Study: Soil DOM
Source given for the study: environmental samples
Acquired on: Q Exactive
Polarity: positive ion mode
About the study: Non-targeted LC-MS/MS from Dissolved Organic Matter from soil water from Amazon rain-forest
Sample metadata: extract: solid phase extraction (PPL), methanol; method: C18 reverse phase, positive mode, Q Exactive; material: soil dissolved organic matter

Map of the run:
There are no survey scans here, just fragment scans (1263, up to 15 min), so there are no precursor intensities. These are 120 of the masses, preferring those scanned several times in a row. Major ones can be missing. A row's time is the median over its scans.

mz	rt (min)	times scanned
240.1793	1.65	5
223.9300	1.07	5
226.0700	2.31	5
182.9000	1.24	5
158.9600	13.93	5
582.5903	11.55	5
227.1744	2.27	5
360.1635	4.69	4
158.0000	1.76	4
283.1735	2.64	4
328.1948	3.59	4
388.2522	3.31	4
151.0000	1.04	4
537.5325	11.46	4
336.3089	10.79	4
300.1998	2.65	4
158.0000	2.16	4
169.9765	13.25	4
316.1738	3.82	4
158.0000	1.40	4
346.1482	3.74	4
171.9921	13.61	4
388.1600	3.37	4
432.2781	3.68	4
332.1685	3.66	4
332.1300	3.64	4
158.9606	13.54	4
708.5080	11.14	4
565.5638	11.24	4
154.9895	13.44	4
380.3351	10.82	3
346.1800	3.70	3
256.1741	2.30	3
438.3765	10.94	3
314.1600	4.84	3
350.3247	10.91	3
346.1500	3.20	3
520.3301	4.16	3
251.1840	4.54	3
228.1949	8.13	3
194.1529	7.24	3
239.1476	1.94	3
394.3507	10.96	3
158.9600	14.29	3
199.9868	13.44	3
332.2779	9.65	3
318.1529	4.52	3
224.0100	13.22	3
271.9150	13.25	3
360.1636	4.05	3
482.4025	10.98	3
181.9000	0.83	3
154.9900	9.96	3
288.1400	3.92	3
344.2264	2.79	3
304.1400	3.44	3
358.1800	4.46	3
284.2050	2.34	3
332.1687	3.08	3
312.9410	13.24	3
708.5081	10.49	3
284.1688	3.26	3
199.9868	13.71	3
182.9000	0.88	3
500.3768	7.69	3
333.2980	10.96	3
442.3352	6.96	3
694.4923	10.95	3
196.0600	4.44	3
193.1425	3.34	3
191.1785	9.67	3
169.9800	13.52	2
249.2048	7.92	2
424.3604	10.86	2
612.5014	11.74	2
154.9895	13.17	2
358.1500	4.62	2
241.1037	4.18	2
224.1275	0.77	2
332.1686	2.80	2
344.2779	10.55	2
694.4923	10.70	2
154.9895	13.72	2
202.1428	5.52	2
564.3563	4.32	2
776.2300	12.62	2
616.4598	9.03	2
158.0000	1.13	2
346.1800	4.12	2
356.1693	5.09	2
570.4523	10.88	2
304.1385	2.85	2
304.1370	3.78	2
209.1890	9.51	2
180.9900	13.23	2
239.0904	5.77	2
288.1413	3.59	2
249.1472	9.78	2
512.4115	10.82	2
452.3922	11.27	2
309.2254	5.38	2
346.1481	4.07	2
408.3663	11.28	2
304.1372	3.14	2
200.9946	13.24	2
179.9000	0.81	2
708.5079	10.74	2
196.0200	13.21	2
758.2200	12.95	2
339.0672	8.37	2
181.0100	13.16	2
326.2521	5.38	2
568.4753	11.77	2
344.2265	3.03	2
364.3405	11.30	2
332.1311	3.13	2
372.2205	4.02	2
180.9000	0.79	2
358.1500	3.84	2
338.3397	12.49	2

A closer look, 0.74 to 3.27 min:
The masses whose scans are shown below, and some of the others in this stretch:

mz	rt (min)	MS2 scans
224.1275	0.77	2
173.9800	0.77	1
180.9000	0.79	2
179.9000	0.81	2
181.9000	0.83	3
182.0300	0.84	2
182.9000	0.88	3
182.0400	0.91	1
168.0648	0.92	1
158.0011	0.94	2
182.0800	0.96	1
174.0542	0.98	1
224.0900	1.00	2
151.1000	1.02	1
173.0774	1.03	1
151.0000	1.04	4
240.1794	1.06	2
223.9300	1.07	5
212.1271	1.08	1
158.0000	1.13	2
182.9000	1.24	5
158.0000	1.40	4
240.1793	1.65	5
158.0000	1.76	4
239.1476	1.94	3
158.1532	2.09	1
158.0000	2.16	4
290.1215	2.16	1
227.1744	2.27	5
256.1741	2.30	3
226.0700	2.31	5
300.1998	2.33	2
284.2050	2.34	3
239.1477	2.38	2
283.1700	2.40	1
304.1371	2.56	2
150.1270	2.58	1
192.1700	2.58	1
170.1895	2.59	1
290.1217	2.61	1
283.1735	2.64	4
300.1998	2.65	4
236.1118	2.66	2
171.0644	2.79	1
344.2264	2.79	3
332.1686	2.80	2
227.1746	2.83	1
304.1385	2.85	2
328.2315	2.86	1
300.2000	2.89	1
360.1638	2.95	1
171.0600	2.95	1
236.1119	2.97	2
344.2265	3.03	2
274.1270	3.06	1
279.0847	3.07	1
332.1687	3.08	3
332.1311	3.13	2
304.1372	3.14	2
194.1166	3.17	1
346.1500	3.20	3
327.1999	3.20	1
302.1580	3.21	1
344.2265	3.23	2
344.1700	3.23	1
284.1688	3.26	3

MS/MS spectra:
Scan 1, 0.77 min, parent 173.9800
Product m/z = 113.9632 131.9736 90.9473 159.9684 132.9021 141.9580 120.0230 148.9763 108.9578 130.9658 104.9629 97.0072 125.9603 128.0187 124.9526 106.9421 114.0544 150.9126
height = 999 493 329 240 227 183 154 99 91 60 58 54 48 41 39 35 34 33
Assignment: Reads as inorganic or metal-containing ion.

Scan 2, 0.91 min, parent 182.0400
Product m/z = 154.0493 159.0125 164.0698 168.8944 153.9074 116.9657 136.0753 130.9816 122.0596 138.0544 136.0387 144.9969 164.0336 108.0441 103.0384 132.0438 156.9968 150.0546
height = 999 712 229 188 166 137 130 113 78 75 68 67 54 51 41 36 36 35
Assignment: No formula scored well. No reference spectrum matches.

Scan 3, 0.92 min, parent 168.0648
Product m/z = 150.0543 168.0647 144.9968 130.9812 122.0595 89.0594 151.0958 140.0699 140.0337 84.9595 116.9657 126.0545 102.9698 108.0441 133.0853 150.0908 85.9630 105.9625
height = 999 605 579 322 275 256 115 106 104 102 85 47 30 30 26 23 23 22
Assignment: C8H10NO3+; most likely C8H9NO3 as [M+H]+. No structure assigned.
Peak formulas, by exact mass:
  122.0595: C7H8NO+ (loss of CH2O2)
  126.0545: C6H8NO2+ (loss of C2H2O)
  140.0337: C6H6NO3+ (loss of C2H4)
  140.0699: C7H10NO2+ (loss of CO)
  150.0543: C8H8NO2+ (loss of H2O)
  168.0647: C8H10NO3+ (precursor)

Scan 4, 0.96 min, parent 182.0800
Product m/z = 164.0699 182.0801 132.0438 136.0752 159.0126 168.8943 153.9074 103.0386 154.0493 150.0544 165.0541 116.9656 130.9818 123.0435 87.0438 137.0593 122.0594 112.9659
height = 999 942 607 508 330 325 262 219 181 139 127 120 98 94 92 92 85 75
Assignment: C9H12NO3+; most likely C9H11NO3 as [M+H]+. No structure assigned.
Peak formulas, by exact mass:
  87.0438: C4H7O2+ (loss of C5H5NO)
  103.0386: C4H7O3+ (loss of C5H5N)
  122.0594: C7H8NO+ (loss of C2H4O2)
  123.0435: C7H7O2+ (loss of C2H5NO)
  132.0438: C8H6NO+
  136.0752: C8H10NO+ (loss of CH2O2)
  137.0593: C8H9O2+ (loss of CH3NO)
  150.0544: C8H8NO2+ (loss of CH4O)
  154.0493: C7H8NO3+ (loss of C2H4)
  164.0699: C9H10NO2+ (loss of H2O)
  165.0541: C9H9O3+ (loss of NH3)
  182.0801: C9H12NO3+ (precursor)

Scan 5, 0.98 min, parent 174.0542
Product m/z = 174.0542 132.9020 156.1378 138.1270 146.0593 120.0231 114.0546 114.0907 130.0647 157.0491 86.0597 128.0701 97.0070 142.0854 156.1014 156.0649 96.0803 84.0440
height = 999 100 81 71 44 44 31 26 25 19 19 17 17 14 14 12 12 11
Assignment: C10H8NO2+; most likely C10H7NO2 as [M+H]+. No structure assigned.

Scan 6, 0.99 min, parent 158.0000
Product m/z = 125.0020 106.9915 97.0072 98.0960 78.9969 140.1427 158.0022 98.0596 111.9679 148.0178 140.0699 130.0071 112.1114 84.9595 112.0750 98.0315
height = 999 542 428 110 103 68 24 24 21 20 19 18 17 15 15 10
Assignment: No formula scored well. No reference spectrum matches.

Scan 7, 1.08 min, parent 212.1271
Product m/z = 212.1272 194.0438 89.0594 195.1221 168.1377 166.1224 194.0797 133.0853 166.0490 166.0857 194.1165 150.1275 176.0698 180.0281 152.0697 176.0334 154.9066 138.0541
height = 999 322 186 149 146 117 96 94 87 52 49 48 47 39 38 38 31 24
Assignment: The ion is C11H18NO3+.

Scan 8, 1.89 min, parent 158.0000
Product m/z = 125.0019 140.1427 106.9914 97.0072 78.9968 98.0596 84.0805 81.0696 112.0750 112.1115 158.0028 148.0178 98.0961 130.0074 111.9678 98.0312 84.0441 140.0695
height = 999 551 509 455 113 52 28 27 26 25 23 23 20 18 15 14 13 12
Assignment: No formula scored well. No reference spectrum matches.

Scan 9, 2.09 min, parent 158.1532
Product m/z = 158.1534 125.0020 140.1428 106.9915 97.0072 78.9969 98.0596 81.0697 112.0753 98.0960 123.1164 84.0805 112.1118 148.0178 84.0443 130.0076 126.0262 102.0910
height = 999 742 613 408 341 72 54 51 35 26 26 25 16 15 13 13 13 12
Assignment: Tentative composition C9H20NO+. This spectrum alone may not be enough to confirm it.

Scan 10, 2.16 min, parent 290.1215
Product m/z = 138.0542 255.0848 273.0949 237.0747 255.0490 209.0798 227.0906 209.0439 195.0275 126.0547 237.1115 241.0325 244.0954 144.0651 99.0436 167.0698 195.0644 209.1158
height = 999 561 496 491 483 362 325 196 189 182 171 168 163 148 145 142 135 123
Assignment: Tentative composition C12H20NO7+.
Peak formulas, by exact mass:
  99.0436: C5H7O2+
  167.0698: C9H11O3+
  195.0275: C9H7O5+
  195.0644: C10H11O4+
  209.0439: C10H9O5+
  209.0798: C11H13O4+
  227.0906: C11H15O5+ (loss of CH5NO2)
  237.0747: C12H13O5+ (loss of 2 H2O + NH3)
  255.0848: C12H15O6+ (loss of H2O + NH3)
  273.0949: C12H17O7+ (loss of NH3)

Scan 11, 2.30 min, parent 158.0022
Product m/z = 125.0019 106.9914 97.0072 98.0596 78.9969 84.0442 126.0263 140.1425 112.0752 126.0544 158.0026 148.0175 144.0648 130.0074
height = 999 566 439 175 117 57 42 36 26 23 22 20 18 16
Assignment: No formula scored well. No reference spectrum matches.

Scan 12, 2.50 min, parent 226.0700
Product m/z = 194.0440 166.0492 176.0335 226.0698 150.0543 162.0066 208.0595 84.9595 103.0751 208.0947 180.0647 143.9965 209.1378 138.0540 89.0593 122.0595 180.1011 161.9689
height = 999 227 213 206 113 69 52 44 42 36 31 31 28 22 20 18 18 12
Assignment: C10H12NO5+; most likely C10H11NO5 as [M+H]+. No structure assigned.
Peak formulas, by exact mass:
  150.0543: C8H8NO2+ (loss of C2H4O3)
  166.0492: C8H8NO3+ (loss of C2H4O2)
  176.0335: C9H6NO3+
  194.0440: C9H8NO4+ (loss of CH4O)
  208.0595: C10H10NO4+ (loss of H2O)
  226.0698: C10H12NO5+ (precursor)

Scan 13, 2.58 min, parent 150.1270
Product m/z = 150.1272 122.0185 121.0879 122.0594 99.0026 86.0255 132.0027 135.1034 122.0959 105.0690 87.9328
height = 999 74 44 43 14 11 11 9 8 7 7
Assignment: The ion is C10H16N+.

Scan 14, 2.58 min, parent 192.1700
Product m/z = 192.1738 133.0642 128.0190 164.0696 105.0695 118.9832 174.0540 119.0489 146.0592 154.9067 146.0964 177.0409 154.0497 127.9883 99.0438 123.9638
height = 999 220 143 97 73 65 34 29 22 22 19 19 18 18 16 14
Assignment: No formula scored well. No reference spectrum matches.

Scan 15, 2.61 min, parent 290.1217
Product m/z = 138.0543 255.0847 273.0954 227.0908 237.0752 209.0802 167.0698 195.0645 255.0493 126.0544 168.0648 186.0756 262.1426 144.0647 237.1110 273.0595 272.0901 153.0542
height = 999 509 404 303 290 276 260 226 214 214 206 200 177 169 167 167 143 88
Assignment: Tentative composition C12H20NO7+.
Peak formulas, by exact mass:
  153.0542: C8H9O3+
  167.0698: C9H11O3+
  168.0648: C8H10NO3+
  186.0756: C8H12NO4+
  195.0645: C10H11O4+
  209.0802: C11H13O4+
  227.0908: C11H15O5+ (loss of CH5NO2)
  237.0752: C12H13O5+ (loss of 2 H2O + NH3)
  255.0847: C12H15O6+ (loss of H2O + NH3)
  273.0954: C12H17O7+ (loss of NH3)

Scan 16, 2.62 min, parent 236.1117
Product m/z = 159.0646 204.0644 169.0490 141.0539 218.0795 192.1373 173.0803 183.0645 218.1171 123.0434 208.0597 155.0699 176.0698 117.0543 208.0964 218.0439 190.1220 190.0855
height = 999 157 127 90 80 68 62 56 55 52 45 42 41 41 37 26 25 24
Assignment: The ion is C9H18NO6+.
Candidates for C9H14O6 [M+NH4]+, with the chance of each:
  0.25 triacetin, CC(=O)OCC(COC(C)=O)OC(C)=O
  0.04 3,3-diacetyloxypropyl acetate, CC(=O)OCCC(OC(C)=O)OC(C)=O
  0.71 something else
Peak formulas, by exact mass:
  117.0543: C5H9O3+
  123.0434: C7H7O2+
  141.0539: C7H9O3+
  155.0699: C8H11O3+
  159.0646: C7H11O4+ (loss of C2H7NO2)
  169.0490: C8H9O4+
  173.0803: C8H13O4+ (loss of CH5NO2)
  183.0645: C9H11O4+ (loss of 2 H2O + NH3)

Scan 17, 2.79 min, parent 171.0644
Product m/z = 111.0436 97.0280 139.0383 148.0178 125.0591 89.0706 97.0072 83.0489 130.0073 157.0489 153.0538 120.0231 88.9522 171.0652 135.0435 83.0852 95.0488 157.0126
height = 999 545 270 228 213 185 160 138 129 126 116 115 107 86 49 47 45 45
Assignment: The ion is C8H11O4+.
Peak formulas, by exact mass:
  83.0489: C5H7O+ (loss of C3H4O3)
  83.0852: C6H11+ (loss of C2O4)
  95.0488: C6H7O+ (loss of C2H4O3)
  97.0280: C5H5O2+ (loss of C3H6O2)
  111.0436: C6H7O2+ (loss of C2H4O2)
  125.0591: C7H9O2+ (loss of CH2O2)
  135.0435: C8H7O2+ (loss of 2 H2O)
  139.0383: C7H7O3+ (loss of CH4O)
  153.0538: C8H9O3+ (loss of H2O)
  157.0489: C7H9O4+ (loss of CH2)
  171.0652: C8H11O4+ (precursor)

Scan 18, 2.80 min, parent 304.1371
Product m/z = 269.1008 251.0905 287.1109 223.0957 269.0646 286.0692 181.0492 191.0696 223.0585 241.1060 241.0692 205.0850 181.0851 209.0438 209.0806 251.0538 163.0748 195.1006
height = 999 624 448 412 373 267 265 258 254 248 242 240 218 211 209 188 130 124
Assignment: C13H22NO7+; most likely C13H18O7 as [M+NH4]+. No structure assigned.
Peak formulas, by exact mass:
  163.0748: C10H11O2+
  181.0851: C10H13O3+
  191.0696: C11H11O3+
  195.1006: C11H15O3+
  205.0850: C12H13O3+
  209.0438: C10H9O5+
  209.0806: C11H13O4+
  223.0585: C11H11O5+
  223.0957: C12H15O4+
  241.0692: C11H13O6+
  241.1060: C12H17O5+ (loss of CH5NO2)
  251.0905: C13H15O5+ (loss of 2 H2O + NH3)
  269.1008: C13H17O6+ (loss of H2O + NH3)
  287.1109: C13H19O7+ (loss of NH3)

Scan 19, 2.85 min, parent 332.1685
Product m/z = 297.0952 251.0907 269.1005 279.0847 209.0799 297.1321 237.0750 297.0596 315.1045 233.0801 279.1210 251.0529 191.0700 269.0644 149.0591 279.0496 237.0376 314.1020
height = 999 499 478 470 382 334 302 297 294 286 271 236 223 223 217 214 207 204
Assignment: Mass differences fit H2O + NH3 to 297.1321. No formula scored well. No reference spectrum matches.

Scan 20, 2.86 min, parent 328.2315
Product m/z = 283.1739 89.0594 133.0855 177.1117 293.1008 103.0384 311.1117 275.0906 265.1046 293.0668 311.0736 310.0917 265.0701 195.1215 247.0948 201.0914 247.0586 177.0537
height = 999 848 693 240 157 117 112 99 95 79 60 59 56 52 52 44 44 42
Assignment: C14H34NO7+; most likely C14H30O7 as [M+NH4]+. No structure assigned. Likely class: Organooxygen compounds.
Peak formulas, by exact mass:
  89.0594: C4H9O2+
  103.0384: C4H7O3+
  133.0855: C6H13O3+
  177.1117: C8H17O4+
  195.1215: C8H19O5+
  283.1739: C12H27O7+ (loss of C2H7N)

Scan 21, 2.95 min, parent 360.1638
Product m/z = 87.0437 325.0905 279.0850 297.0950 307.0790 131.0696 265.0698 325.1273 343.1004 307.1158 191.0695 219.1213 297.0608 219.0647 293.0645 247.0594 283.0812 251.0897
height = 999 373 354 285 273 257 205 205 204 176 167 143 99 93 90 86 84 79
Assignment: Tentative composition C16H26NO8+.
Peak formulas, by exact mass:
  87.0437: C4H7O2+
  131.0696: C6H11O3+
  191.0695: C11H11O3+
  219.1213: C10H19O5+
  247.0594: C13H11O5+
  251.0897: C13H15O5+
  265.0698: C13H13O6+
  279.0850: C14H15O6+
  297.0950: C14H17O7+
  307.1158: C16H19O6+ (loss of 2 H2O + NH3)
  325.1273: C16H21O7+ (loss of H2O + NH3)

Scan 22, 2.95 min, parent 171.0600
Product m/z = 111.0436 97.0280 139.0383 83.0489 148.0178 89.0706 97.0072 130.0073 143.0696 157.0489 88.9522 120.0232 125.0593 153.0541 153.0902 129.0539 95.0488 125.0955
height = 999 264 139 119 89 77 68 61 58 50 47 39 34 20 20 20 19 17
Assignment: Fragments with one fitting formula: 83.0489 C5H7O+. No formula scored well. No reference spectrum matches.

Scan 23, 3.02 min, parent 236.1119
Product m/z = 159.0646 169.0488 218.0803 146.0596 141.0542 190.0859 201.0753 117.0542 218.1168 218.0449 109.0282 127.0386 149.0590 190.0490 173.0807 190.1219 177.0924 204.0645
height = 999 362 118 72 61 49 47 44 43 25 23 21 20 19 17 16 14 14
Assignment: The ion is C9H18NO6+.
Peak formulas, by exact mass:
  117.0542: C5H9O3+
  141.0542: C7H9O3+
  146.0596: C9H8NO+
  159.0646: C7H11O4+ (loss of C2H7NO2)
  169.0488: C8H9O4+
  201.0753: C9H13O5+ (loss of H2O + NH3)

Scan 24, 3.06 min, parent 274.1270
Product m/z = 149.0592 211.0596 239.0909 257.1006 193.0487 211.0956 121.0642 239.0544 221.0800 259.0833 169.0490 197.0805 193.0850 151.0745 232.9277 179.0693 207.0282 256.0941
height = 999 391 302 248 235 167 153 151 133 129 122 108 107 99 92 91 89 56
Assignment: C12H20NO6+; most likely C12H16O6 as [M+NH4]+. No structure assigned.
Peak formulas, by exact mass:
  121.0642: C8H9O+
  149.0592: C9H9O2+
  151.0745: C9H11O2+
  169.0490: C8H9O4+
  179.0693: C10H11O3+
  193.0487: C10H9O4+
  193.0850: C11H13O3+
  197.0805: C10H13O4+ (loss of C2H7NO2)
  211.0596: C10H11O5+
  211.0956: C11H15O4+ (loss of CH5NO2)
  221.0800: C12H13O4+ (loss of 2 H2O + NH3)
  239.0909: C12H15O5+ (loss of H2O + NH3)
  257.1006: C12H17O6+ (loss of NH3)

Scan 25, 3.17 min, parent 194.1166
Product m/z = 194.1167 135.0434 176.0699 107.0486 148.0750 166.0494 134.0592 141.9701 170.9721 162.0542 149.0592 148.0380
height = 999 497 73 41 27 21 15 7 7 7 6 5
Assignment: Tentatively (4-carboxyphenyl)methyl-trimethylazanium, C[N+](C)(C)Cc1ccc(C(=O)O)cc1 or a related isomer (C11H16NO2, [M]+).
Candidates for C11H16NO2 [M]+, with the chance of each:
  0.33 (4-carboxyphenyl)methyl-trimethylazanium, C[N+](C)(C)Cc1ccc(C(=O)O)cc1
  0.06 (3-carboxyphenyl)methyl-trimethylazanium, C[N+](C)(C)Cc1cccc(C(=O)O)c1
  0.61 something else
Peak formulas, by exact mass:
  107.0486: C7H7O+ (loss of C4H9NO)
  135.0434: C8H7O2+ (loss of C3H9N)
  148.0750: C9H10NO+ (loss of C2H6O)
  194.1167: C11H16NO2+ (precursor)

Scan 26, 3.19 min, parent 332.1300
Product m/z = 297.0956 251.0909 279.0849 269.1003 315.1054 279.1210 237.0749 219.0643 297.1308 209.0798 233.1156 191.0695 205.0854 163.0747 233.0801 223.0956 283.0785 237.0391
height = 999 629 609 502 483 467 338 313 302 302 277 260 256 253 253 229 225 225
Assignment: No formula scored well. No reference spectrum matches.

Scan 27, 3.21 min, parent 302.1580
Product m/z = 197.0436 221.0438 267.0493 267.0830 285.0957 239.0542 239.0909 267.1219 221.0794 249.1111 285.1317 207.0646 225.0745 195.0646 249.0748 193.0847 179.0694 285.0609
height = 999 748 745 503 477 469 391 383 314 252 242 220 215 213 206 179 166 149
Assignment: Tentative composition C14H24NO6+. This spectrum alone may not be enough to confirm it. Some main peaks are unassigned, so the spectrum may be mixed.

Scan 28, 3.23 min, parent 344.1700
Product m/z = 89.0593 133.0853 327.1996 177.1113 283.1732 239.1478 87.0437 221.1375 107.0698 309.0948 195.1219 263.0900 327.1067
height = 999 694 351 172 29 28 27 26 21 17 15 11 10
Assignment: C16H26NO7+; most likely C16H22O7 as [M+NH4]+. No structure assigned.
Peak formulas, by exact mass:
  89.0593: C4H9O2+
  133.0853: C6H13O3+
  177.1113: C8H17O4+

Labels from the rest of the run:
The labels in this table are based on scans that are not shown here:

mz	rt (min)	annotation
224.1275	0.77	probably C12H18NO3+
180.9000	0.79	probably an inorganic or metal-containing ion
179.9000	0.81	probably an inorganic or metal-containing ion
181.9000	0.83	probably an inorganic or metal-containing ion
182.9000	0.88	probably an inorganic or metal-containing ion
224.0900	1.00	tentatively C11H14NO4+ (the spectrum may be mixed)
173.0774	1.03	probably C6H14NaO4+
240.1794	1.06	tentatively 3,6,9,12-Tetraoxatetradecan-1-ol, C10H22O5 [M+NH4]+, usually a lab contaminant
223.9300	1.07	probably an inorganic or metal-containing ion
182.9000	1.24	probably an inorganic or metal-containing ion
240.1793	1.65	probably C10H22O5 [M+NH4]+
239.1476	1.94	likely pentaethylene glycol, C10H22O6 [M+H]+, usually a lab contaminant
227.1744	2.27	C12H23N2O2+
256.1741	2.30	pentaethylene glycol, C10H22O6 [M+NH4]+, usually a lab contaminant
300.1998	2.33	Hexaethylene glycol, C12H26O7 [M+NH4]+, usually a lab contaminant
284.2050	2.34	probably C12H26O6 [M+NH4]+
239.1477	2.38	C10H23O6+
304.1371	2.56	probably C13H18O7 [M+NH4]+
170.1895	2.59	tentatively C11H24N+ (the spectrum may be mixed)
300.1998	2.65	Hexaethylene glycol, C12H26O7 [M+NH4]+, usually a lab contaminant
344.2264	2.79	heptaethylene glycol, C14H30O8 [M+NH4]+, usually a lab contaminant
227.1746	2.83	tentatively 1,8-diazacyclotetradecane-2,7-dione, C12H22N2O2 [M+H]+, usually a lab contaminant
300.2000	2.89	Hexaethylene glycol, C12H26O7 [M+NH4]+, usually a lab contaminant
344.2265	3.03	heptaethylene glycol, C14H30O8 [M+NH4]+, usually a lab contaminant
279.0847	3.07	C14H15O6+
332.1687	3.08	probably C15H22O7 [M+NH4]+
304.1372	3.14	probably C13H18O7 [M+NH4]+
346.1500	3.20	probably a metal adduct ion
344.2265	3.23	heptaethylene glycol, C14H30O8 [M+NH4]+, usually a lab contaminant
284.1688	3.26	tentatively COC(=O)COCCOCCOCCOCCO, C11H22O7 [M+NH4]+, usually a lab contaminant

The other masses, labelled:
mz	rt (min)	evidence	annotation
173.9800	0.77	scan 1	probably an inorganic or metal-containing ion
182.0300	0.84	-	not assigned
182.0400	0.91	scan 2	not assigned
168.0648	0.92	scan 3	probably C8H9NO3 [M+H]+
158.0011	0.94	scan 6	not assigned
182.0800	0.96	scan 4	probably C9H11NO3 [M+H]+
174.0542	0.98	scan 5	probably C10H7NO2 [M+H]+
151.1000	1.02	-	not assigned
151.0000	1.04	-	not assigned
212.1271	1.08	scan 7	probably C11H18NO3+
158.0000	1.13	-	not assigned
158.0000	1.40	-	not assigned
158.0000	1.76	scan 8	not assigned
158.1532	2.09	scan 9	tentatively C9H20NO+
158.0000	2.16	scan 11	not assigned
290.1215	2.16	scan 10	tentatively C12H20NO7+
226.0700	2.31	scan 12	probably C10H11NO5 [M+H]+
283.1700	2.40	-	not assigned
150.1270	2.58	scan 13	probably C10H16N+
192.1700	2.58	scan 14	not assigned
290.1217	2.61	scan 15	tentatively C12H20NO7+
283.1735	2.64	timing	probably [M+H]+ of the molecule that gives 300.1998 (Hexaethylene glycol), usually a lab contaminant
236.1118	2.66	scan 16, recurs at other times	C9H18NO6+ (perhaps background, or a peak's tail)
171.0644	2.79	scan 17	C8H11O4+
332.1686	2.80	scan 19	not assigned
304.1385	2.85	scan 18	probably C13H18O7 [M+NH4]+
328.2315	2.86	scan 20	probably C14H30O7 [M+NH4]+
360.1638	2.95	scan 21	tentatively C16H26NO8+
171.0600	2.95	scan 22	not assigned
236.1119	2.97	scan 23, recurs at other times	C9H18NO6+ (perhaps background, or a peak's tail)
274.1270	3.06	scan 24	probably C12H16O6 [M+NH4]+
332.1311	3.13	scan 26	not assigned
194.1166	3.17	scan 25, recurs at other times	tentatively (4-carboxyphenyl)methyl-trimethylazanium or an isomer, C11H16NO2 [M]+, usually a lab contaminant (perhaps background, or a peak's tail)
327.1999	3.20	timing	probably [M+H]+ of the molecule that gives 344.2265 (heptaethylene glycol), usually a lab contaminant
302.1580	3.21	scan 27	tentatively C14H24NO6+ (the spectrum may be mixed)
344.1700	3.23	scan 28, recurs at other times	probably C16H22O7 [M+NH4]+ (perhaps background, or a peak's tail)

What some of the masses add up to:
- At 2.65 min, 2 masses probably come from one molecule, Hexaethylene glycol (C12H26O7), usually a lab contaminant: 300.1998 [M+NH4]+ and 283.1735 [M+H]+.
- At 3.23 min, 2 masses probably come from one molecule, heptaethylene glycol (C14H30O8), usually a lab contaminant: 344.2265 [M+NH4]+ and 327.1999 [M+H]+.